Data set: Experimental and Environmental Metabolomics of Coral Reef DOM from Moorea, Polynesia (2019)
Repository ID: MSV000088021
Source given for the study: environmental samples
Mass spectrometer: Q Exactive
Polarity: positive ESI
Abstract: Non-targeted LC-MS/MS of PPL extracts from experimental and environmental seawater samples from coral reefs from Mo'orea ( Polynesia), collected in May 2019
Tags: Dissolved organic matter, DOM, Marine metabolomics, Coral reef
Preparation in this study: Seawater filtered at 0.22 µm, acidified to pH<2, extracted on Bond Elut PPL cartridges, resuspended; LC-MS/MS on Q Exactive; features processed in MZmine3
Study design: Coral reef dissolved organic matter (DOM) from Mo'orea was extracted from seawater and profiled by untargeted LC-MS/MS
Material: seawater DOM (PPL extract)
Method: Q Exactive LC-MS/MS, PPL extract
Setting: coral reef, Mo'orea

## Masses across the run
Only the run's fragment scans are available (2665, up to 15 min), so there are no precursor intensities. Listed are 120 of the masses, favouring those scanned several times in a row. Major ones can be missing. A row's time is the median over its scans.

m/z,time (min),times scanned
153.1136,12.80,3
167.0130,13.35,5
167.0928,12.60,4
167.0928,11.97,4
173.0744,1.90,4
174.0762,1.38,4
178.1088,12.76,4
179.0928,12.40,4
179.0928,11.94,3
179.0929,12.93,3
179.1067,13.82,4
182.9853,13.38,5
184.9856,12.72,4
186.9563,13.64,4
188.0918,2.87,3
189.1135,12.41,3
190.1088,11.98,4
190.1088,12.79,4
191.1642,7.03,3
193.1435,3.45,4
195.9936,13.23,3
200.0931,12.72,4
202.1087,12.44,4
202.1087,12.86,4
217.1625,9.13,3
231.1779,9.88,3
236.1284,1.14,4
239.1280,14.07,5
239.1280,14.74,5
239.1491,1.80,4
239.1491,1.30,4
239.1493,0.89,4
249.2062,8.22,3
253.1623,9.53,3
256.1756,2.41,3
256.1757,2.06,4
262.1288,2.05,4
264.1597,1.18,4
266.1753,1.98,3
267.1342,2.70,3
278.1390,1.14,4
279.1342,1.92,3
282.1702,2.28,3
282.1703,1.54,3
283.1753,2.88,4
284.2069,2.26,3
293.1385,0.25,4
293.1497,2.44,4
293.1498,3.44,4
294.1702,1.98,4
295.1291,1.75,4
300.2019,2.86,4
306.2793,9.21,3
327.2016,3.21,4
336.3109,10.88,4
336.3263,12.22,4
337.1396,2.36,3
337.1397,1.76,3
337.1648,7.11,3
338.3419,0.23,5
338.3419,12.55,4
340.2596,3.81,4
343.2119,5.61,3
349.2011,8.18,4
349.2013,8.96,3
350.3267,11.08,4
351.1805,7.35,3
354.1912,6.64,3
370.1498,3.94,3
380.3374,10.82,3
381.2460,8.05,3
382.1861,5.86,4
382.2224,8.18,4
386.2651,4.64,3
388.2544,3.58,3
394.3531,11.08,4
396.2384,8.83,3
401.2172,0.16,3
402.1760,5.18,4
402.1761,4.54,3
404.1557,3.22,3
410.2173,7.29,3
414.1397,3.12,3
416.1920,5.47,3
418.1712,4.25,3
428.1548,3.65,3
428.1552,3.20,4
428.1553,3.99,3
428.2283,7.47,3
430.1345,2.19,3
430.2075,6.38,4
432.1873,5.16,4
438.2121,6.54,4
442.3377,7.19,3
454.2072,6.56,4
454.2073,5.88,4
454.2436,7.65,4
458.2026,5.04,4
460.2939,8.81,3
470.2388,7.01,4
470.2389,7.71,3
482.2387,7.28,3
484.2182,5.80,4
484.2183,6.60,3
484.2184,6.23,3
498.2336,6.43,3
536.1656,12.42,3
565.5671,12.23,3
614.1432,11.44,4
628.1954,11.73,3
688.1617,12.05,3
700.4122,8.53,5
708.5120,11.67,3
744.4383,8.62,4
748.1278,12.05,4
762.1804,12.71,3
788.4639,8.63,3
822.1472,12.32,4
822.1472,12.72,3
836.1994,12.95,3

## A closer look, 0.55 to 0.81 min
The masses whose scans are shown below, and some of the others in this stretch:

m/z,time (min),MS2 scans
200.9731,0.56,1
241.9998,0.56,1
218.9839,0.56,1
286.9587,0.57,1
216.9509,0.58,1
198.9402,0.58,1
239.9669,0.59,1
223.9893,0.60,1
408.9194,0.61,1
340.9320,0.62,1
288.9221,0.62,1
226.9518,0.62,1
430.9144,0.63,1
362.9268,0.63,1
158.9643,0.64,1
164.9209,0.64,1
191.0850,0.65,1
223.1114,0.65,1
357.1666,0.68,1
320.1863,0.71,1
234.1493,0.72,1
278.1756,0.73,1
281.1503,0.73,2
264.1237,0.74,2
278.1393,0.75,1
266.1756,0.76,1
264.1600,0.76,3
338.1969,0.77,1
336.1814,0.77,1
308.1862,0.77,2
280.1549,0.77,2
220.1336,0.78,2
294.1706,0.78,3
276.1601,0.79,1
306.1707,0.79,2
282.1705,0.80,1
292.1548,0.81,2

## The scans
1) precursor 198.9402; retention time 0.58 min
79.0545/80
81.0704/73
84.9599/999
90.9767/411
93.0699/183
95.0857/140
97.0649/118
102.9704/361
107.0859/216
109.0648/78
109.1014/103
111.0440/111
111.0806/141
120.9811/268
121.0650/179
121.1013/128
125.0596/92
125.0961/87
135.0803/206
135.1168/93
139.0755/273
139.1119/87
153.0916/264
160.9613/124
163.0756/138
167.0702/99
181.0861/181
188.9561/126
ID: Reads as calcium adduct ion (CaCH3O9+). Estimated probability 0.65.

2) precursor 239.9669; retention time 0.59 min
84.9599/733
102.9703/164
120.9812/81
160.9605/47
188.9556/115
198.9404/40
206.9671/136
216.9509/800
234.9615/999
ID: Likely inorganic or metal-containing ion. Estimated probability 0.80.

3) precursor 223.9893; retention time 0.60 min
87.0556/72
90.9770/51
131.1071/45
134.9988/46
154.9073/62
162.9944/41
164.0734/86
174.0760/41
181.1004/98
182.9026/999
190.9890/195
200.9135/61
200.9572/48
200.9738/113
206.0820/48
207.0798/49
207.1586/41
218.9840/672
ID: Likely inorganic or metal-containing ion. Estimated probability 0.80.

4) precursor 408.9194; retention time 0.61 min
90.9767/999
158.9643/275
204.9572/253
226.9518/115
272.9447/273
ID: Likely inorganic or metal-containing ion. Estimated probability 0.80.

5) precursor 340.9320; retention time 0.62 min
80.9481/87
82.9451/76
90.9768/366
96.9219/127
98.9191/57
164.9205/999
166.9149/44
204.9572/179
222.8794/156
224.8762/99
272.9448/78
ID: Likely inorganic or metal-containing ion. Estimated probability 0.80.

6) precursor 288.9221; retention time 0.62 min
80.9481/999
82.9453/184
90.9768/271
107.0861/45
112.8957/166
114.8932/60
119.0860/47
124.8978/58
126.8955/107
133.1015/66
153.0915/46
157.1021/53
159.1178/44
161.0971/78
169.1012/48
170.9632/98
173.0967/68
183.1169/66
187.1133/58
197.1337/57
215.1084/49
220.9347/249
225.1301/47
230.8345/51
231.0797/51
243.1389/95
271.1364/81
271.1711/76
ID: Likely inorganic or metal-containing ion. This scan alone may not settle the call. Estimated probability 0.78.

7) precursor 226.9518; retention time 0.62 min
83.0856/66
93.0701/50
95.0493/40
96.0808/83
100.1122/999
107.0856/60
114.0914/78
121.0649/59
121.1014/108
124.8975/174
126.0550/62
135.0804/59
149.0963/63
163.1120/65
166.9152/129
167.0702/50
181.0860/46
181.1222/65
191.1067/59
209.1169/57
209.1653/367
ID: Likely salt cluster ion. This scan alone may not settle the call. Estimated probability 0.95.

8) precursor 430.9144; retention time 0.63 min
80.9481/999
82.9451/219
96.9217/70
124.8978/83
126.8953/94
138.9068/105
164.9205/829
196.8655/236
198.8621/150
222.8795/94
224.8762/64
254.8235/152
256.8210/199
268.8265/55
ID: Likely salt cluster ion. Estimated probability 0.80.

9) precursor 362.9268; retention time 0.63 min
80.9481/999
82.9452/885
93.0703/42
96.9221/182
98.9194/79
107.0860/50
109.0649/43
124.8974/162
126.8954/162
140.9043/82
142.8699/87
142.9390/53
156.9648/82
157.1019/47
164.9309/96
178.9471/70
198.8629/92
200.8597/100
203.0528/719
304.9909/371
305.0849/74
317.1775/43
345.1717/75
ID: Likely salt cluster ion. Estimated probability 0.80.

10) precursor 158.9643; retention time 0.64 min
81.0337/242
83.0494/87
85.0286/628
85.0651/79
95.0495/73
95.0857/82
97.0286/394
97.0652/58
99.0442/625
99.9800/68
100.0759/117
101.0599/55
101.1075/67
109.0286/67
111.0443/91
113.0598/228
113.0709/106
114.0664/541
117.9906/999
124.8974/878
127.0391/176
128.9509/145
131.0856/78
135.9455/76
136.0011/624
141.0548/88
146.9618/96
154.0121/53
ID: Likely salt cluster ion. This scan alone may not settle the call. Estimated probability 0.78.

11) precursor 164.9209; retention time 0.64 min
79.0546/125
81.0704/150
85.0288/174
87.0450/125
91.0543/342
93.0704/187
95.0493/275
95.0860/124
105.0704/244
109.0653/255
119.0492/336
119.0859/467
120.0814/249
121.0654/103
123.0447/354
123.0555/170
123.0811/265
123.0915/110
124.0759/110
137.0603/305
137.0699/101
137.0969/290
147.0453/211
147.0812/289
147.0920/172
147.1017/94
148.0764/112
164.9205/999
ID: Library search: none. No formula scored well.

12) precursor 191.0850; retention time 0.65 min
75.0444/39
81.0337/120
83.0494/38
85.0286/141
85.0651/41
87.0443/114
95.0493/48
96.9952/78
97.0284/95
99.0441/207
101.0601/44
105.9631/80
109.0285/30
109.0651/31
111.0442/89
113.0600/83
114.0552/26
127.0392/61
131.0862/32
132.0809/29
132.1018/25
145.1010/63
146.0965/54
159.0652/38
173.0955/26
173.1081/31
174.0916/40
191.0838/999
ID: Ion C7H15N2O2S+, likely [M+H]+ of C7H14N2O2S; structure open. This scan alone may not settle the call. Estimated probability 0.78.
Annotated peaks:
- m/z 75.0444 C3H7O2+
- m/z 81.0337 C5H5O+
- m/z 83.0494 C5H7O+
- m/z 85.0286 C4H5O2+
- m/z 85.0651 C5H9O+
- m/z 87.0443 C4H7O2+
- m/z 95.0493 C6H7O+
- m/z 97.0284 C5H5O2+
- m/z 99.0441 C5H7O2+
- m/z 101.0601 C5H9O2+
- m/z 109.0651 C7H9O+
- m/z 111.0442 C6H7O2+
- m/z 113.0600 C6H9O2+
- m/z 114.0552 C5H8NO2+
- m/z 132.1018 C6H14NO2+
- m/z 191.0838 C7H15N2O2S+ (precursor)

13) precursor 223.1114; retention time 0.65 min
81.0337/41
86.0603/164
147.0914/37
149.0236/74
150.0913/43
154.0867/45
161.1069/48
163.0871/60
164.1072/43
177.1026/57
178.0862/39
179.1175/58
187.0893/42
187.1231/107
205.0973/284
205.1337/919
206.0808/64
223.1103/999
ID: Tentative composition C8H19N2O3S+. This scan alone may not settle the call.

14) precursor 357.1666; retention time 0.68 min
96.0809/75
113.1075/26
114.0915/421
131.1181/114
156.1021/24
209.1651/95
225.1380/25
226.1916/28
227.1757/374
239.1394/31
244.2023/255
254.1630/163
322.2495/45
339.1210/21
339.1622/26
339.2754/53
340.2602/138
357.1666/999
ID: Tentative composition C16H25N2O7+. This ion alone may not settle the call. Estimated probability 0.53.
Annotated peaks:
- m/z 96.0809 C6H10N+
- m/z 113.1075 C6H13N2+
- m/z 114.0915 C6H12NO+
- m/z 131.1181 C6H15N2O+
- m/z 156.1021 C8H14NO2+
- m/z 209.1651 C12H21N2O+
- m/z 225.1380 C15H17N2+
- m/z 227.1757 C12H23N2O2+
- m/z 239.1394 C12H19N2O3+
- m/z 254.1630 C13H22N2O3+•
- m/z 357.1666 C16H25N2O7+ (precursor)

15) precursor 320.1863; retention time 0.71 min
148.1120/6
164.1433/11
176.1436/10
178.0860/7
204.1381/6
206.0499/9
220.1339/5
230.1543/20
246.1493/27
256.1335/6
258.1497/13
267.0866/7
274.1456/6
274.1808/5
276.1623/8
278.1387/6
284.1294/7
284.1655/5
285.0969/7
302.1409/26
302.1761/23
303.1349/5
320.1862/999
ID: Tentative composition C18H26NO4+. Estimated probability 0.85.
Annotated peaks:
- m/z 148.1120 C10H14N+
- m/z 164.1433 C11H18N+
- m/z 176.1436 C12H18N+
- m/z 178.0860 C10H12NO2+
- m/z 204.1381 C13H18NO+
- m/z 220.1339 C13H18NO2+
- m/z 230.1543 C15H20NO+
- m/z 246.1493 C15H20NO2+
- m/z 256.1335 C16H18NO2+
- m/z 258.1497 C16H20NO2+
- m/z 274.1808 C17H24NO2+
- m/z 278.1387 C15H20NO4+
- m/z 284.1655 C18H22NO2+
- m/z 302.1761 C18H24NO3+
- m/z 320.1862 C18H26NO4+ (precursor)

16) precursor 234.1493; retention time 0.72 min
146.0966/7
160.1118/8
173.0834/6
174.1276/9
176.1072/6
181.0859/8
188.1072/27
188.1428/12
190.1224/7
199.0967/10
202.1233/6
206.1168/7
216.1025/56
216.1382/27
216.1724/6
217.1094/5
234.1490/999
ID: Ion formula C14H20NO2+; adduct and structure open. Estimated probability 0.93.
Annotated peaks:
- m/z 146.0966 C10H12N+
- m/z 160.1118 C11H14N+
- m/z 173.0834 C11H11NO+•
- m/z 174.1276 C12H16N+
- m/z 176.1072 C11H14NO+
- m/z 188.1072 C12H14NO+
- m/z 188.1428 C13H18N+
- m/z 190.1224 C12H16NO+
- m/z 202.1233 C13H16NO+
- m/z 216.1382 C14H18NO+
- m/z 234.1490 C14H20NO2+ (precursor)

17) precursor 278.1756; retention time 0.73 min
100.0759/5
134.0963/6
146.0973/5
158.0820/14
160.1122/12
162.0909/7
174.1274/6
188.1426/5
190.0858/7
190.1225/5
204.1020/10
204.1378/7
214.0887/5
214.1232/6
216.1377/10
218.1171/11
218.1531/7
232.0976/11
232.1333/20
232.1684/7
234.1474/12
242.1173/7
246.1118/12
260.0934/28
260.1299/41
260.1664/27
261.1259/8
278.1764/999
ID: Tentative composition C16H24NO3+.

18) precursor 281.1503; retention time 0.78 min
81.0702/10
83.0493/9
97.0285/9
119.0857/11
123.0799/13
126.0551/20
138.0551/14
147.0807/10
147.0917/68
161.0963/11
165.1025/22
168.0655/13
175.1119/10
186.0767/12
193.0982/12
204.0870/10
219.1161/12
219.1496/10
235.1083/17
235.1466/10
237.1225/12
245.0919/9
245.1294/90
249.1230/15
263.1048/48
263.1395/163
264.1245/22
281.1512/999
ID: Tentative composition C14H21N2O4+. Estimated probability 0.54.
Annotated peaks:
- m/z 81.0702 C6H9+
- m/z 83.0493 C5H7O+
- m/z 97.0285 C5H5O2+
- m/z 119.0857 C9H11+
- m/z 123.0799 C8H11O+
- m/z 126.0551 C6H8NO2+
- m/z 138.0551 C7H8NO2+
- m/z 147.0807 C10H11O+
- m/z 147.0917 C9H11N2+
- m/z 161.0963 C11H13O+
- m/z 165.1025 C9H13N2O+
- m/z 168.0655 C8H10NO3+
- m/z 175.1119 C12H15O+
- m/z 186.0767 C8H12NO4+
- m/z 193.0982 C10H13N2O2+
- m/z 219.1496 C13H19N2O+
- m/z 235.1083 C12H15N2O3+
- m/z 245.1294 C14H17N2O2+
- m/z 249.1230 C13H17N2O3+
- m/z 263.1395 C14H19N2O3+
- m/z 281.1512 C14H21N2O4+ (precursor)

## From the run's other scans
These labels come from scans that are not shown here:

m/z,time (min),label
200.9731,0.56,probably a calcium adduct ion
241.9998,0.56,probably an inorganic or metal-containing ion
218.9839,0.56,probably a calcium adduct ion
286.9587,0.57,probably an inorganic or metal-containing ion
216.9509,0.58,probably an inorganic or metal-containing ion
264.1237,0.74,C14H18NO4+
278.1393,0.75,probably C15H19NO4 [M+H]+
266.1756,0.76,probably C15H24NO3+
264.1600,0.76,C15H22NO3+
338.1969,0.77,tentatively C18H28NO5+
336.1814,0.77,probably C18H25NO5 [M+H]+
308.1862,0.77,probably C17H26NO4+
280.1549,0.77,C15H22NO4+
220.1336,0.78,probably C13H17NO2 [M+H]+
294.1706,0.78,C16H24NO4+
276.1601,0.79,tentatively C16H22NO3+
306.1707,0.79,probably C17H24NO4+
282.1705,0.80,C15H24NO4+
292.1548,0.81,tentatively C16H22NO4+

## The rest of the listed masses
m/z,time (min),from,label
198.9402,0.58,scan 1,probably a calcium adduct ion
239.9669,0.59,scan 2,probably an inorganic or metal-containing ion
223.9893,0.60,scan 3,probably an inorganic or metal-containing ion
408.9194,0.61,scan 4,probably an inorganic or metal-containing ion
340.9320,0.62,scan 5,probably an inorganic or metal-containing ion
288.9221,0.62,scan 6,probably an inorganic or metal-containing ion
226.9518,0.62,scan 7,probably a salt cluster ion
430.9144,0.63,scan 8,probably a salt cluster ion
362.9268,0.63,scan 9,probably a salt cluster ion
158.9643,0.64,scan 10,probably a salt cluster ion
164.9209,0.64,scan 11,unassigned
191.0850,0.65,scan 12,probably C7H14N2O2S [M+H]+
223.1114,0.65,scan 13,tentatively C8H19N2O3S+
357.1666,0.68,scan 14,tentatively C16H25N2O7+
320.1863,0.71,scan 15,tentatively C18H26NO4+
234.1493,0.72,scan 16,C14H20NO2+
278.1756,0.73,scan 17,tentatively C16H24NO3+
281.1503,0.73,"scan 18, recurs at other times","tentatively C14H21N2O4+ (perhaps background, or a peak's tail)"